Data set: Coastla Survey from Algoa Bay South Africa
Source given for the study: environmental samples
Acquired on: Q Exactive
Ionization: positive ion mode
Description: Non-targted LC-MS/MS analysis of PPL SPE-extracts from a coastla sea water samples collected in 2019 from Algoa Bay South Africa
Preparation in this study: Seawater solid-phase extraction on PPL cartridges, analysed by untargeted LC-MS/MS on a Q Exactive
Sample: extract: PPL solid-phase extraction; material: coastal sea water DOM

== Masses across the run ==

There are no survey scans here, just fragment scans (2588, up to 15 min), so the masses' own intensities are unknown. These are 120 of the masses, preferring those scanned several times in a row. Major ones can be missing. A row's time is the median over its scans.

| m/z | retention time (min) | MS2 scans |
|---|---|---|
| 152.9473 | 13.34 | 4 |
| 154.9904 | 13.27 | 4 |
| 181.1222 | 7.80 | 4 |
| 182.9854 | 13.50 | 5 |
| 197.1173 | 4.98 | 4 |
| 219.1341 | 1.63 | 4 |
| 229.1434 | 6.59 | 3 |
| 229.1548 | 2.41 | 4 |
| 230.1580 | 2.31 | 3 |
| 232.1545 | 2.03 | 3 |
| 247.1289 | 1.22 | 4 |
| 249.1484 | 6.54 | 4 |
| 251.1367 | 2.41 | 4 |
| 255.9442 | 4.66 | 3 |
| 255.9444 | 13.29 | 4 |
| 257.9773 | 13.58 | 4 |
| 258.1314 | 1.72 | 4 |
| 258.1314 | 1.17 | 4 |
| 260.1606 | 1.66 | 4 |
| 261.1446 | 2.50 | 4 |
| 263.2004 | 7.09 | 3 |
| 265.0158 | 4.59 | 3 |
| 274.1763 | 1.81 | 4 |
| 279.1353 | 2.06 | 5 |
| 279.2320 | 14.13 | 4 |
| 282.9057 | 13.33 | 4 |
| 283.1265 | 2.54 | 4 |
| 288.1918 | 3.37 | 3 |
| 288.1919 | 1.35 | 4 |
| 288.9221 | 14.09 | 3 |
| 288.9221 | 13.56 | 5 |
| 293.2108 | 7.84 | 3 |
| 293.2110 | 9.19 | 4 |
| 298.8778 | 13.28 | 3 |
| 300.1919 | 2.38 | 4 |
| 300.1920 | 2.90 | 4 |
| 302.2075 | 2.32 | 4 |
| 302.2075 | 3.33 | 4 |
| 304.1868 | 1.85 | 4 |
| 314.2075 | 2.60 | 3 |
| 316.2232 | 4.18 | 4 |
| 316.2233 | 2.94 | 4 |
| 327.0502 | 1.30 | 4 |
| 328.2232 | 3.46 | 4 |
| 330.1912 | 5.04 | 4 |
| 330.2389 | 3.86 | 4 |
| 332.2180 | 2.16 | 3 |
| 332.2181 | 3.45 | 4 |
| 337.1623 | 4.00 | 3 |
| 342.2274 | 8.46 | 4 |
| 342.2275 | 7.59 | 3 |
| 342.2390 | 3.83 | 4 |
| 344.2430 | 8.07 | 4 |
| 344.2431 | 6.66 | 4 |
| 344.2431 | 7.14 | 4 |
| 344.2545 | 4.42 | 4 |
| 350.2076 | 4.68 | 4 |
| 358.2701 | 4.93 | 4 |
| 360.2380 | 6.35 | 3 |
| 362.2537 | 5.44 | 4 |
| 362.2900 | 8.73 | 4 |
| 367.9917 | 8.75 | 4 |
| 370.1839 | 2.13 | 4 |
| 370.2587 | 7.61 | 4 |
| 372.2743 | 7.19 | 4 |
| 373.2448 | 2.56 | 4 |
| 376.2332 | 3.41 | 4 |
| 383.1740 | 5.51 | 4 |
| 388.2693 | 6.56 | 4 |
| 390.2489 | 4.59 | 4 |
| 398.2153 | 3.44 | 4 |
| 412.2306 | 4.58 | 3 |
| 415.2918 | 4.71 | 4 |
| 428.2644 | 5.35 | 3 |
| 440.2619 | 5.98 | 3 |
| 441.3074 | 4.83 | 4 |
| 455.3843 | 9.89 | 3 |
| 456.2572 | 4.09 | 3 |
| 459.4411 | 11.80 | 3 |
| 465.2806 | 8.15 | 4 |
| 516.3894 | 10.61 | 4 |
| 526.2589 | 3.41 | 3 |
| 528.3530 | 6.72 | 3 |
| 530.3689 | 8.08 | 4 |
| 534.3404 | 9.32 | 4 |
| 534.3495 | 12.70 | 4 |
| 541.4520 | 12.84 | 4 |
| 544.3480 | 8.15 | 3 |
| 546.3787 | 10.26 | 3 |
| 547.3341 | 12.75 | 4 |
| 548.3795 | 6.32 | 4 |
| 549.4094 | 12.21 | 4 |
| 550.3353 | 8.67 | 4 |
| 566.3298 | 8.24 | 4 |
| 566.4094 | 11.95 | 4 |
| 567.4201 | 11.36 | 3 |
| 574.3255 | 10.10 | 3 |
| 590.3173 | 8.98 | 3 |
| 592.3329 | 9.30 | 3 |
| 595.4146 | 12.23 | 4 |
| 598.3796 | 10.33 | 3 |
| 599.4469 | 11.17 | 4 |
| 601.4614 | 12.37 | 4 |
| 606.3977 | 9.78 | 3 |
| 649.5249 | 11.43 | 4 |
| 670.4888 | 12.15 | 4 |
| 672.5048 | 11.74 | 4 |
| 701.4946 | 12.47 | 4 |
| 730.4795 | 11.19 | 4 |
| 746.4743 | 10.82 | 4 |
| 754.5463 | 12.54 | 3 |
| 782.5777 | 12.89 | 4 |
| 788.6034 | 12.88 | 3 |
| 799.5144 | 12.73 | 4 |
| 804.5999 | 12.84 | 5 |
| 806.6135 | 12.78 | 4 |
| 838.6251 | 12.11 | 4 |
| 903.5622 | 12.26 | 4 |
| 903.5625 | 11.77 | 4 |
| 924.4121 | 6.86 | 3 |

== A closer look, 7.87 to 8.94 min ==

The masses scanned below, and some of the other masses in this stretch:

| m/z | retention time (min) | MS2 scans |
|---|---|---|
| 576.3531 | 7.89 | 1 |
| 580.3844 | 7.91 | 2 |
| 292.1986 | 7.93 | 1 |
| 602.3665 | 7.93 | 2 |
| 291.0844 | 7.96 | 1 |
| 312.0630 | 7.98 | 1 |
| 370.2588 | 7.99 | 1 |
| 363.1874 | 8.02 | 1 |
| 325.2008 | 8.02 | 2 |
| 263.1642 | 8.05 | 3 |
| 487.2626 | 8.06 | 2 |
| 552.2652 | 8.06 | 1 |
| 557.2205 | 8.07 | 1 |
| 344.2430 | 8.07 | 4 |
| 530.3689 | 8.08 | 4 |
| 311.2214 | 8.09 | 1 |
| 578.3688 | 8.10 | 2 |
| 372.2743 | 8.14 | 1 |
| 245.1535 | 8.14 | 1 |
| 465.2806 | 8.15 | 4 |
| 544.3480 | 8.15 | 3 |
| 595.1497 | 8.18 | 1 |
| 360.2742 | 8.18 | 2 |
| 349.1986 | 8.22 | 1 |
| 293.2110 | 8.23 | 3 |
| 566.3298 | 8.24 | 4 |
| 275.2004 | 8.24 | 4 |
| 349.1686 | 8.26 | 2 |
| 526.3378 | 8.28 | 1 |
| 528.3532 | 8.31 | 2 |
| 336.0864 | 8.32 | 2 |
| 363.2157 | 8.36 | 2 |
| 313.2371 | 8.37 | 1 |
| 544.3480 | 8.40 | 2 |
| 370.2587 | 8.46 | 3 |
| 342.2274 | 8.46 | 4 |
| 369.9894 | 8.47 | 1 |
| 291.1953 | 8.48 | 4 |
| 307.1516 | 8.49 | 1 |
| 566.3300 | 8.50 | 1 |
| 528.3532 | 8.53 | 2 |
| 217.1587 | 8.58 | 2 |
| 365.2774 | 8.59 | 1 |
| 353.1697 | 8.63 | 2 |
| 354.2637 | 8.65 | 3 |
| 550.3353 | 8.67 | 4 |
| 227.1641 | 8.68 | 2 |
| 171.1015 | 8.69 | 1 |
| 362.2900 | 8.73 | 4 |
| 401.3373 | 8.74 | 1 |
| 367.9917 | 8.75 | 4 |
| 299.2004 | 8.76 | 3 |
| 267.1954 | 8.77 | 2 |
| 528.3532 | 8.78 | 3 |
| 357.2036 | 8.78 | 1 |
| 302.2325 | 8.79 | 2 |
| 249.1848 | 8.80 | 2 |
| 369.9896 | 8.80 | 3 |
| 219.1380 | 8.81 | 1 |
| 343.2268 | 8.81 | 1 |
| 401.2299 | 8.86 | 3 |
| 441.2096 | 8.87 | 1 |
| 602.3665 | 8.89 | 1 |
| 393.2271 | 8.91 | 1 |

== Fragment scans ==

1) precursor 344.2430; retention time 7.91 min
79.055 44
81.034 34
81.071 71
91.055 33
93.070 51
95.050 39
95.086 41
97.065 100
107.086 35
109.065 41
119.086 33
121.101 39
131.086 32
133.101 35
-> Likely formula C18H30O5 ([M+NH4]+, ion C18H34NO5+).
Assigned peaks: 79.055: C6H7+ | 81.034: C5H5O+ | 81.071: C6H9+ | 91.055: C7H7+ | 93.070: C7H9+ | 95.050: C6H7O+ | 95.086: C7H11+ | 97.065: C6H9O+ | 107.086: C8H11+ | 109.065: C7H9O+ | 119.086: C9H11+ | 121.101: C9H13+ | 131.086: C10H11+ | 133.101: C10H13+

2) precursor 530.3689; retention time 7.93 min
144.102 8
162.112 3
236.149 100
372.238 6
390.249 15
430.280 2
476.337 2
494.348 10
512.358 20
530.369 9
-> Tentatively the lipid LDGTS 18:2;O2 (C28H51NO8, [M+H]+).
Assigned peaks: 144.102: C7H14NO2+ | 236.149: C10H22NO5+ | 372.238: C19H34NO6+ loss of C9H18O2 | 390.249: C19H36NO7+ loss of C9H16O | 494.348: C28H48NO6+ loss of 2 H2O | 512.358: C28H50NO7+ loss of H2O | 530.369: C28H52NO8+ (precursor)

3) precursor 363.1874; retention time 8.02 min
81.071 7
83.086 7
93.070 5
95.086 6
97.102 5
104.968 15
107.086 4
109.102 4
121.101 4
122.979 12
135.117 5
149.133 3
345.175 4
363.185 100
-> Low-mass fragments fit 149.133 C11H17+, 135.117 C10H15+, 121.101 C9H13+, 109.102 C8H13+, 107.086 C8H11+, 97.102 C7H13+, 95.086 C7H11+, 93.070 C7H9+, 83.086 C6H11+, 81.071 C6H9+. No formula scored well. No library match.

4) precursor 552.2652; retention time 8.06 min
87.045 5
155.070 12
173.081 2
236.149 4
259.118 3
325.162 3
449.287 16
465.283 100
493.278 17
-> Ion formula C24H42NO13+; adduct and structure open. This scan alone may not settle the call. Much of the strong signal is not assigned to this ion.

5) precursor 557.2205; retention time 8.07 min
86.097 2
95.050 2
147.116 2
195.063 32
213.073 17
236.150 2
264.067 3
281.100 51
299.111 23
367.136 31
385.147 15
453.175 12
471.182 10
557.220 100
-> Likely CC(O)CC(=O)OC(C)CC(=O)OC(C)CC(=O)OC(C)CC(=O)OC(C)CC(=O)OC(C)CC(=O)O (C24H38O13, [M+Na]+). Likely class: Carboxylic acids and derivatives.
Assigned peaks: 195.063: C8H12NaO4+ | 213.073: C8H14NaO5+ | 281.100: C12H18NaO6+ | 299.111: C12H20NaO7+ | 367.136: C16H24NaO8+ loss of C8H14O5 | 385.147: C16H26NaO9+ loss of C8H12O4 | 557.220: C24H38NaO13+ (precursor)
Structure candidates for C24H38O13 [M+Na]+, most likely first: CC(O)CC(=O)OC(C)CC(=O)OC(C)CC(=O)OC(C)CC(=O)OC(C)CC(=O)OC(C)CC(=O)O (0.79) | not listed (0.21)

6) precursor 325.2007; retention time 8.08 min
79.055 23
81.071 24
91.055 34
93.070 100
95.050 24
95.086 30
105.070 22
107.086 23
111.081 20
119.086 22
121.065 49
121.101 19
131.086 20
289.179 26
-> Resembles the [M+H-H2O]+ spectrum of FA 18:2;O3 (m/z 311.2217); the precursor differs by +O -H2. That gives C18H29O5+. The scaffold is a hypothesis.
Assigned peaks: 79.055: C6H7+ | 81.071: C6H9+ | 91.055: C7H7+ | 93.070: C7H9+ | 95.050: C6H7O+ | 95.086: C7H11+ | 105.070: C8H9+ | 107.086: C8H11+ | 111.081: C7H11O+ | 119.086: C9H11+ | 121.065: C8H9O+ | 121.101: C9H13+ | 131.086: C10H11+ loss of C8H18O5 | 289.179: C18H25O3+ loss of 2 H2O

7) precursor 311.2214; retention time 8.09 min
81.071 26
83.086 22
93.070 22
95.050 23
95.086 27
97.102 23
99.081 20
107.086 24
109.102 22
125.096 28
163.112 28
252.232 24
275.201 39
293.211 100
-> Ion formula C18H31O4+; adduct and structure open.
Assigned peaks: 81.071: C6H9+ | 83.086: C6H11+ | 93.070: C7H9+ | 95.050: C6H7O+ | 95.086: C7H11+ | 97.102: C7H13+ | 99.081: C6H11O+ | 107.086: C8H11+ | 109.102: C8H13+ | 125.096: C8H13O+ loss of C10H18O3 | 163.112: C11H15O+ loss of C7H16O3 | 275.201: C18H27O2+ loss of 2 H2O | 293.211: C18H29O3+ loss of H2O

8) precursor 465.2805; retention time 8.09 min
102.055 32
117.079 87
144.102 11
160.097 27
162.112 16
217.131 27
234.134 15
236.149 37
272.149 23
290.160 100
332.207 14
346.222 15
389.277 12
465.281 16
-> Ranked ion formulas (unconfirmed): C21H41N2O9+ 0.54. Top candidate: [M+H]+ of C21H40N2O9. Under C21H41N2O9+: assigned product ions: 346.222 C17H32NO6+, 332.207 C16H30NO6+, 290.160 C13H24NO6+, 272.149 C13H22NO5+, 236.149 C10H22NO5+, 234.134 C10H20NO5+, 162.112 C7H16NO3+, 160.097 C7H14NO3+, 144.102 C7H14NO2+, 102.055 C4H8NO2+. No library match.

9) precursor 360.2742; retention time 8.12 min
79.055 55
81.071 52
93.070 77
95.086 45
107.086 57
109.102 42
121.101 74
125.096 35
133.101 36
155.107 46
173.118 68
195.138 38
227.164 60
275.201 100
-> Likely formula C19H34O5 ([M+NH4]+, ion C19H38NO5+).
Assigned peaks: 79.055: C6H7+ | 81.071: C6H9+ | 93.070: C7H9+ | 95.086: C7H11+ | 107.086: C8H11+ | 109.102: C8H13+ | 121.101: C9H13+ | 125.096: C8H13O+ | 133.101: C10H13+ | 155.107: C9H15O2+ | 173.118: C9H17O3+ loss of C10H21NO2 | 195.138: C12H19O2+ | 227.164: C13H23O3+ loss of C6H15NO2 | 275.201: C18H27O2+

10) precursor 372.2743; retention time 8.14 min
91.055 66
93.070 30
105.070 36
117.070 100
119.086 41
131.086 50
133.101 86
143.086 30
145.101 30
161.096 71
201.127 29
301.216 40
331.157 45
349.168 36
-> Likely formula C20H34O5 ([M+NH4]+, ion C20H38NO5+).
Assigned peaks: 91.055: C7H7+ | 93.070: C7H9+ | 105.070: C8H9+ | 117.070: C9H9+ | 119.086: C9H11+ | 131.086: C10H11+ | 133.101: C10H13+ | 143.086: C11H11+ | 145.101: C11H13+ | 161.096: C11H13O+ | 201.127: C14H17O+ | 301.216: C20H29O2+
Structure candidates for C20H34O5 [M+NH4]+, most likely first: 13,14-dihydro-15-keto-PGF2alpha (LMFA03010027), CCCCCC(=O)CCC1C(O)CC(O)C1CC=CCCCC(=O)O (0.35) | not listed (0.65)

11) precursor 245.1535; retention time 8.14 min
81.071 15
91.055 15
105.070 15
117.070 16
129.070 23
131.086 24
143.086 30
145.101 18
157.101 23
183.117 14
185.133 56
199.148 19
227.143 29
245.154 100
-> Mass differences fit H2O to 227.143, CH2O2 to 199.148, C2H4O2 to 185.133. Low-mass fragments fit 157.101 C12H13+, 145.101 C11H13+, 143.086 C11H11+, 131.086 C10H11+, 129.070 C10H9+, 117.070 C9H9+, 105.070 C8H9+, 91.055 C7H7+, 81.071 C6H9+. Possible markers: 91.055 (benzyl or tropylium). No formula scored well. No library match.

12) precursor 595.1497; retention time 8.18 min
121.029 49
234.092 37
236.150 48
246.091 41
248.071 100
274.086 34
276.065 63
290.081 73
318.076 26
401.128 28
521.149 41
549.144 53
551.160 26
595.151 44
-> Mass differences fit CO2 to 551.160, CH2O2 to 549.144, C2H2O3 to 521.149. Ranked ion formulas (unconfirmed): C36H23N2O7+ 0.39. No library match.

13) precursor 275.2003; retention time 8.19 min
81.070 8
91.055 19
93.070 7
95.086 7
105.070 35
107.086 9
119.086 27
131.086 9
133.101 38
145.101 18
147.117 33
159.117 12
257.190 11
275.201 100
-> Ion formula C18H27O2+; adduct and structure open.
Assigned peaks: 81.070: C6H9+ loss of C12H18O2 | 91.055: C7H7+ loss of C11H20O2 | 93.070: C7H9+ loss of C11H18O2 | 95.086: C7H11+ loss of C11H16O2 | 105.070: C8H9+ loss of C10H18O2 | 107.086: C8H11+ loss of C10H16O2 | 119.086: C9H11+ loss of C9H16O2 | 131.086: C10H11+ loss of C8H16O2 | 133.101: C10H13+ loss of C8H14O2 | 145.101: C11H13+ loss of C7H14O2 | 147.117: C11H15+ loss of C7H12O2 | 159.117: C12H15+ loss of C6H12O2 | 257.190: C18H25O+ loss of H2O | 275.201: C18H27O2+ (precursor)

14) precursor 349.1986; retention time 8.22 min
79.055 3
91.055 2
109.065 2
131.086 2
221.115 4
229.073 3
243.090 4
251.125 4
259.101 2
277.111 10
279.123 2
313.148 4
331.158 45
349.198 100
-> Tentative composition C18H30NaO5+.

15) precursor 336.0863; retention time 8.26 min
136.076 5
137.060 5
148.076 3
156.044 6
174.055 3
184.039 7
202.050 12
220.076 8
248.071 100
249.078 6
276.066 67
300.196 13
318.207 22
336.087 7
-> Ion formula C19H14NO5+; adduct and structure open.
Assigned peaks: 156.044: C10H6NO+ loss of C9H8O4 | 184.039: C11H6NO2+ loss of C8H8O3 | 202.050: C11H8NO3+ loss of C8H6O2 | 220.076: C15H10NO+ loss of C4H4O4 | 248.071: C16H10NO2+ loss of C3H4O3 | 276.066: C17H10NO3+ loss of C2H4O2 | 336.087: C19H14NO5+ (precursor)

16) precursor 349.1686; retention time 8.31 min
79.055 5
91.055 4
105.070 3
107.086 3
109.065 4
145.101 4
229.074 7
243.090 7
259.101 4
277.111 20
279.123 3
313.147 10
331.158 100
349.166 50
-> Mass differences fit H2O to 331.158. Ranked ion formulas (unconfirmed): C16H29O6S+ 0.68; C18H26N2O3P+ 0.09. Top candidate: [M+H]+ of C16H28O6S. Under C16H29O6S+: peaks explained: 331.158 C16H27O5S+, 313.147 C16H25O4S+, 277.111 C12H21O5S+, 259.101 C12H19O4S+, 243.090 C8H19O6S+, 229.074 C7H17O6S+, 79.055 C6H7+. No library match.

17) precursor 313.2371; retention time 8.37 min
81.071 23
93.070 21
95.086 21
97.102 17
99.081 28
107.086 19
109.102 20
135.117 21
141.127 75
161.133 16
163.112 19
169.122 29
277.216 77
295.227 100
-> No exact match. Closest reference: FA 18:2;O3 ([M+H-H2O]+ 311.2217), shifted by +2.0157 (+H2). Ion formula C18H33O4+. Treat the relationship as a lead only.
Assigned peaks: 81.071: C6H9+ | 93.070: C7H9+ | 95.086: C7H11+ | 97.102: C7H13+ | 99.081: C6H11O+ | 107.086: C8H11+ | 109.102: C8H13+ | 135.117: C10H15+ loss of C8H18O4 | 161.133: C12H17+ | 163.112: C11H15O+ | 277.216: C18H29O2+ loss of 2 H2O | 295.227: C18H31O3+ loss of H2O

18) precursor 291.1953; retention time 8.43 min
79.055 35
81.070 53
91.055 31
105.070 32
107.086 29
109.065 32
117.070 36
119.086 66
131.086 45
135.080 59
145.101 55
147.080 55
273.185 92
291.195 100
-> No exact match. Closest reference: FA 18:2;O3 ([M+H-2H2O]+ 293.2111), shifted by -2.0157 (-H2). That gives C18H27O3+. The formula is firmer than the structure.
Assigned peaks: 79.055: C6H7+ | 81.070: C6H9+ | 91.055: C7H7+ | 105.070: C8H9+ loss of C10H18O3 | 107.086: C8H11+ loss of C10H16O3 | 109.065: C7H9O+ loss of C11H18O2 | 117.070: C9H9+ loss of C9H18O3 | 119.086: C9H11+ loss of C9H16O3 | 131.086: C10H11+ loss of C8H16O3 | 135.080: C9H11O+ loss of C9H16O2 | 145.101: C11H13+ loss of C7H14O3 | 147.080: C10H11O+ loss of C8H16O2 | 273.185: C18H25O2+ loss of H2O | 291.195: C18H27O3+ (precursor)

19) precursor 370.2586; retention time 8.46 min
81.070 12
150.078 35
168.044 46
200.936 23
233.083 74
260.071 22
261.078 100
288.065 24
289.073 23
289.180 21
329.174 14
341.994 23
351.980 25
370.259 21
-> Likely formula C20H32O5 ([M+NH4]+, ion C20H36NO5+).

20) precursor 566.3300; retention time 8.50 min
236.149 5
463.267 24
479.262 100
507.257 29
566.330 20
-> Mass differences fit C3H9N to 507.257. Ranked ion formulas (unconfirmed): C28H49NNaO9+ 0.31. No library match.

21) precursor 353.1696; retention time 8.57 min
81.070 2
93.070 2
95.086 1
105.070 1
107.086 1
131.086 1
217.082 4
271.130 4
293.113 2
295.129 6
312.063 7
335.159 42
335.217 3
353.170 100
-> Mass differences fit H2O to 335.159. No formula scored well. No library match.

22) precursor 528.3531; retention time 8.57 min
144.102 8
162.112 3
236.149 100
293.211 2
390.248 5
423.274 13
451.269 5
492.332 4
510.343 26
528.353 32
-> Tentatively the lipid LDGTS 18:3;O2 (C28H49NO8, [M+H]+).
Assigned peaks: 144.102: C7H14NO2+ | 236.149: C10H22NO5+ | 390.248: C19H36NO7+ loss of C9H14O | 423.274: C24H39O6+ loss of C4H11NO2 | 451.269: C25H39O7+ | 510.343: C28H48NO7+ loss of H2O | 528.353: C28H50NO8+ (precursor)

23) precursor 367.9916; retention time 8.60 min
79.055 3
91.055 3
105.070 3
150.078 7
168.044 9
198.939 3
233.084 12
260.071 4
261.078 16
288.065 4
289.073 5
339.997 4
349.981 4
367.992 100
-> Likely formula C18H10BrNO3 ([M+H]+, ion C18H11BrNO3+).
Assigned peaks: 168.044: C11H6NO+ loss of C7H5BrO2 | 198.939: C7H4BrO2+ loss of C11H7NO | 233.084: C16H11NO+• | 260.071: C17H10NO2+ loss of CHBrO | 261.078: C17H11NO2+• | 288.065: C18H10NO3+ loss of HBr | 289.073: C18H11NO3+• | 339.997: C17H11BrNO2+ loss of CO | 349.981: C18H9BrNO2+ loss of H2O | 367.992: C18H11BrNO3+ (precursor)
Structure candidates for C18H10BrNO3 [M+H]+, most likely first: 3-[(6-bromo-4-oxochromen-3-yl)methylidene]-1H-indol-2-one, O=C1Nc2ccccc2C1=Cc1coc2ccc(Br)cc2c1=O (0.23) | 5-bromo-2-(3-hydroxyquinolin-2-yl)indene-1,3-dione, O=C1c2ccc(Br)cc2C(=O)C1c1nc2ccccc2cc1O (0.12) | C.I. Disperse Yellow 64, O=C1c2ccccc2C(=O)C1c1nc2ccccc2c(Br)c1O (0.03) | not listed (0.62)

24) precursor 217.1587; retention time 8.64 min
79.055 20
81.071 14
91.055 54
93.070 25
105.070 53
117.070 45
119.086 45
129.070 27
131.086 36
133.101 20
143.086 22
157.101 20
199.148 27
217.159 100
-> Ion formula C15H21O+; adduct and structure open.
Assigned peaks: 79.055: C6H7+ loss of C9H14O | 81.071: C6H9+ loss of C9H12O | 91.055: C7H7+ loss of C8H14O | 93.070: C7H9+ loss of C8H12O | 105.070: C8H9+ loss of C7H12O | 117.070: C9H9+ loss of C6H12O | 119.086: C9H11+ loss of C6H10O | 129.070: C10H9+ loss of C5H12O | 131.086: C10H11+ loss of C5H10O | 133.101: C10H13+ loss of C5H8O | 143.086: C11H11+ loss of C4H10O | 157.101: C12H13+ loss of C3H8O | 199.148: C15H19+ loss of H2O | 217.159: C15H21O+ (precursor)

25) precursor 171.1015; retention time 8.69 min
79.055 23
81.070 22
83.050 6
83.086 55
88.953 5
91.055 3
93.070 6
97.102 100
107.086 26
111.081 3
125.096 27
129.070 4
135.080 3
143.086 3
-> Ion formula C9H15O3+; adduct and structure open.
Assigned peaks: 79.055: C6H7+ loss of C3H8O3 | 81.070: C6H9+ loss of C3H6O3 | 83.050: C5H7O+ loss of C4H8O2 | 83.086: C6H11+ loss of C3H4O3 | 93.070: C7H9+ loss of C2H6O3 | 97.102: C7H13+ loss of C2H2O3 | 107.086: C8H11+ loss of CH2O2 + H2O | 125.096: C8H13O+ loss of CH2O2

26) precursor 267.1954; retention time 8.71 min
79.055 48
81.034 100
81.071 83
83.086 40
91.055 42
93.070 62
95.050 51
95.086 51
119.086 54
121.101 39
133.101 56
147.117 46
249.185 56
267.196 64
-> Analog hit: FA 18:2;O3 | [M+H-2H2O]+ | delta -26.0157 | -C2H2. That gives C16H27O3+. The formula is firmer than the structure.
Assigned peaks: 79.055: C6H7+ loss of C10H20O3 | 81.034: C5H5O+ loss of C11H22O2 | 81.071: C6H9+ loss of C10H18O3 | 83.086: C6H11+ loss of C10H16O3 | 91.055: C7H7+ loss of C9H20O3 | 93.070: C7H9+ loss of C9H18O3 | 95.050: C6H7O+ loss of C10H20O2 | 95.086: C7H11+ loss of C9H16O3 | 119.086: C9H11+ loss of C7H16O3 | 121.101: C9H13+ loss of C7H14O3 | 133.101: C10H13+ loss of C6H14O3 | 147.117: C11H15+ loss of C5H12O3 | 249.185: C16H25O2+ loss of H2O | 267.196: C16H27O3+ (precursor)

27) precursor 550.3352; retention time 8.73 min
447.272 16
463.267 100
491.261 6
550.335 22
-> Tentatively the lipid LDGTS 18:3;O2 (C28H49NO8, [M+Na]+). This ion alone may not settle the call.
Assigned peaks: 447.272: C24H40NaO6+ loss of C4H9NO2 | 463.267: C24H40NaO7+ loss of C4H9NO | 491.261: C25H40NaO8+ loss of C3H9N | 550.335: C28H49NNaO8+ (precursor)

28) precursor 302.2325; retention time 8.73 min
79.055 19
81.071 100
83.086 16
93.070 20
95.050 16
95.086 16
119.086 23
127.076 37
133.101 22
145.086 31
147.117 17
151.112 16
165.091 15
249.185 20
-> Ion formula C16H32NO4+; adduct and structure open.
Assigned peaks: 79.055: C6H7+ | 81.071: C6H9+ | 83.086: C6H11+ | 93.070: C7H9+ | 95.050: C6H7O+ | 95.086: C7H11+ | 119.086: C9H11+ | 127.076: C7H11O2+ loss of C9H21NO2 | 133.101: C10H13+ | 145.086: C7H13O3+ loss of C9H19NO | 147.117: C11H15+ | 151.112: C10H15O+ | 165.091: C10H13O2+ | 249.185: C16H25O2+ loss of 2 H2O + NH3

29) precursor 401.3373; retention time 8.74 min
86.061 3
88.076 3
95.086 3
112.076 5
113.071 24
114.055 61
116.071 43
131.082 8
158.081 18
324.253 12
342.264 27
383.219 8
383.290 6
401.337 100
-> Ion formula C22H45N2O4+; adduct and structure open.
Assigned peaks: 86.061: C4H8NO+ | 88.076: C4H10NO+ | 95.086: C7H11+ | 112.076: C6H10NO+ | 113.071: C5H9N2O+ | 114.055: C5H8NO2+ | 116.071: C5H10NO2+ | 131.082: C5H11N2O2+ | 158.081: C7H12NO3+ | 324.253: C19H34NO3+ | 342.264: C19H36NO4+ loss of C3H9N | 401.337: C22H45N2O4+ (precursor)

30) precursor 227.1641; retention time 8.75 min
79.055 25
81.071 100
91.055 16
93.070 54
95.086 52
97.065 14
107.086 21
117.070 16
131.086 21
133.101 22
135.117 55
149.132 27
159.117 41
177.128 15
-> Ion formula C13H23O3+; adduct and structure open.
Assigned peaks: 79.055: C6H7+ loss of C7H16O3 | 81.071: C6H9+ loss of C7H14O3 | 91.055: C7H7+ | 93.070: C7H9+ loss of C6H14O3 | 95.086: C7H11+ loss of C6H12O3 | 97.065: C6H9O+ loss of C7H14O2 | 107.086: C8H11+ loss of C5H12O3 | 117.070: C9H9+ | 131.086: C10H11+ | 133.101: C10H13+ | 135.117: C10H15+ loss of C3H8O3 | 149.132: C11H17+ loss of C2H6O3 | 159.117: C12H15+ | 177.128: C12H17O+

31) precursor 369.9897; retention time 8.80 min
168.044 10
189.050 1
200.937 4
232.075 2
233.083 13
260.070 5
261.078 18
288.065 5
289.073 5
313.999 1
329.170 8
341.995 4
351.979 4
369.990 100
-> Mass differences fit H2O to 351.979, CO to 341.995. No formula scored well. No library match.

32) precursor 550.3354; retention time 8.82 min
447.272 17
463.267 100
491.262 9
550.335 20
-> Tentatively the lipid LDGTS 18:3;O2 (C28H49NO8, [M+Na]+). This ion alone may not settle the call.
Assigned peaks: 447.272: C24H40NaO6+ loss of C4H9NO2 | 463.267: C24H40NaO7+ loss of C4H9NO | 491.262: C25H40NaO8+ loss of C3H9N | 550.335: C28H49NNaO8+ (precursor)

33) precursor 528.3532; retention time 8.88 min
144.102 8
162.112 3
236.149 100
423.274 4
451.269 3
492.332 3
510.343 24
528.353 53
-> Tentatively the lipid LDGTS 18:3;O2 (C28H49NO8, [M+H]+).
Assigned peaks: 144.102: C7H14NO2+ | 236.149: C10H22NO5+ | 510.343: C28H48NO7+ loss of H2O | 528.353: C28H50NO8+ (precursor)

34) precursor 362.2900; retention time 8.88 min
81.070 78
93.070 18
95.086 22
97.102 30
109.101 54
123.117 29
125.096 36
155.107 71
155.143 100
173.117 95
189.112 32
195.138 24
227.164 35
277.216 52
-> Tentatively the lipid FA 19:1;O3 (C19H36O5, [M+NH4]+).
Assigned peaks: 81.070: C6H9+ | 93.070: C7H9+ | 95.086: C7H11+ | 97.102: C7H13+ | 109.101: C8H13+ | 123.117: C9H15+ | 125.096: C8H13O+ | 155.107: C9H15O2+ | 155.143: C10H19O+ | 173.117: C9H17O3+ loss of C10H23NO2 | 189.112: C9H17O4+ loss of C10H23NO | 195.138: C12H19O2+ | 277.216: C18H29O2+

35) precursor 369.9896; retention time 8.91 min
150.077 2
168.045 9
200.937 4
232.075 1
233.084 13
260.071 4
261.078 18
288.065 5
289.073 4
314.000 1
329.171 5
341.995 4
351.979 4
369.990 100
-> Mass differences fit H2O to 351.979, CO to 341.995. Low-mass fragments fit 150.077 C6H8N5+. No formula scored well. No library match.

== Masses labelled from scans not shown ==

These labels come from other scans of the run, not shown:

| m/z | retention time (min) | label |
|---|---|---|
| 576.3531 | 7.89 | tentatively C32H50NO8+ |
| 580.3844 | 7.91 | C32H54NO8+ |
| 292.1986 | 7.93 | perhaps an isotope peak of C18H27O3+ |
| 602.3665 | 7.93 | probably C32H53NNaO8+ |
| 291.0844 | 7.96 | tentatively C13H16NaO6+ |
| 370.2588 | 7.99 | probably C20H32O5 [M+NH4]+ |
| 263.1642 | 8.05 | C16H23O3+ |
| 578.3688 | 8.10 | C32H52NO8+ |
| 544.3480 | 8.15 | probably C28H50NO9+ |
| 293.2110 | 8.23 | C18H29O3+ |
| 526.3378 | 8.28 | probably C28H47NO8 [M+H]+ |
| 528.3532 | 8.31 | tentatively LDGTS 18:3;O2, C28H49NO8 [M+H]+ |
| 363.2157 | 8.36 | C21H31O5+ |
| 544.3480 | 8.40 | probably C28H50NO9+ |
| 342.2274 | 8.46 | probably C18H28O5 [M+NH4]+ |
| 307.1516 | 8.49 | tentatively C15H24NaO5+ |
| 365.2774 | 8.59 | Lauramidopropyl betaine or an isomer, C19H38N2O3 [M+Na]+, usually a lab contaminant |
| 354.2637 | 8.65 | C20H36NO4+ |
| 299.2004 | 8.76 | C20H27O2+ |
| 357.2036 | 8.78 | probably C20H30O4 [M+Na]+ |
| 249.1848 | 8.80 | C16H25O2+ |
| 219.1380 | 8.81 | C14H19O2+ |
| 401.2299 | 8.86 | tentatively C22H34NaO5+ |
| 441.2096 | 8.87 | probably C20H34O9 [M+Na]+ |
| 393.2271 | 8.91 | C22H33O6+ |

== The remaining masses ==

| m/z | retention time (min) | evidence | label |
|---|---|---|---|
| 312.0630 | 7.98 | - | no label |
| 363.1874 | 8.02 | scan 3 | no label |
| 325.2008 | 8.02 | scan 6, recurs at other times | C18H29O5+ (perhaps background, or a peak's tail) |
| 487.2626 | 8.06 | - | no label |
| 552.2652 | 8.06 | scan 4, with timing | probably [M+NH4]+ of the molecule that gives 557.2205 (C24H38O13), usually a lab contaminant |
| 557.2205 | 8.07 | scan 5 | likely CC(O)CC(=O)OC(C)CC(=O)OC(C)CC(=O)OC(C)CC(=O)OC(C)CC(=O)OC(C)CC(=O)O, C24H38O13 [M+Na]+, usually a lab contaminant |
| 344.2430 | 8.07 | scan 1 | probably C18H30O5 [M+NH4]+ |
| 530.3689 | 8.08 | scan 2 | tentatively LDGTS 18:2;O2, C28H51NO8 [M+H]+ |
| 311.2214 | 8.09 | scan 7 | C18H31O4+ |
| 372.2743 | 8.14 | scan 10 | probably C20H34O5 [M+NH4]+ |
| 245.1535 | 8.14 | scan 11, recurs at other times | no label (perhaps background, or a peak's tail) |
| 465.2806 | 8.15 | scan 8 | no label |
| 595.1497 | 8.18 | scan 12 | no label |
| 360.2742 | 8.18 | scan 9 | probably C19H34O5 [M+NH4]+ |
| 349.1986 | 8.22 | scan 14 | tentatively C18H30NaO5+ |
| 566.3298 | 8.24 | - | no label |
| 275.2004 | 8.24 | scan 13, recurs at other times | C18H27O2+ (perhaps background, or a peak's tail) |
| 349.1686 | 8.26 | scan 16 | no label |
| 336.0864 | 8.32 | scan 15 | C19H14NO5+ |
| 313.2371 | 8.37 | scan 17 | C18H33O4+ |
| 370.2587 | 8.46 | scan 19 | probably C20H32O5 [M+NH4]+ |
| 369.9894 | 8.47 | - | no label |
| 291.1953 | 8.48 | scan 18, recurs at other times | C18H27O3+ (perhaps background, or a peak's tail) |
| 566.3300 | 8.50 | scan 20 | no label |
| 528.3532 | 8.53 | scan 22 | tentatively LDGTS 18:3;O2, C28H49NO8 [M+H]+ |
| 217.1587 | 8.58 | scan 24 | C15H21O+ |
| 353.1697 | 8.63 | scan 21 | no label |
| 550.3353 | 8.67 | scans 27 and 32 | tentatively LDGTS 18:3;O2, C28H49NO8 [M+Na]+ |
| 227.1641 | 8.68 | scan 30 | C13H23O3+ |
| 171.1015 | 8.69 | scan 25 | C9H15O3+ |
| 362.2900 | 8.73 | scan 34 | tentatively FA 19:1;O3, C19H36O5 [M+NH4]+ |
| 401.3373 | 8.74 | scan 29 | C22H45N2O4+ |
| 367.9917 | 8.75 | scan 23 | probably C18H10BrNO3 [M+H]+ |
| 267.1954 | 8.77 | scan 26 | C16H27O3+ |
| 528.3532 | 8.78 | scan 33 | tentatively LDGTS 18:3;O2, C28H49NO8 [M+H]+ |
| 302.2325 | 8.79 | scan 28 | C16H32NO4+ |
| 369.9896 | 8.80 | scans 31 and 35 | no label |
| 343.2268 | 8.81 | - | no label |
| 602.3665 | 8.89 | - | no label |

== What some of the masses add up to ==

- At 8.07 min, 2 masses probably come from one molecule, likely CC(O)CC(=O)OC(C)CC(=O)OC(C)CC(=O)OC(C)CC(=O)OC(C)CC(=O)OC(C)CC(=O)O (C24H38O13), usually a lab contaminant: 557.2205 [M+Na]+ and 552.2652 [M+NH4]+.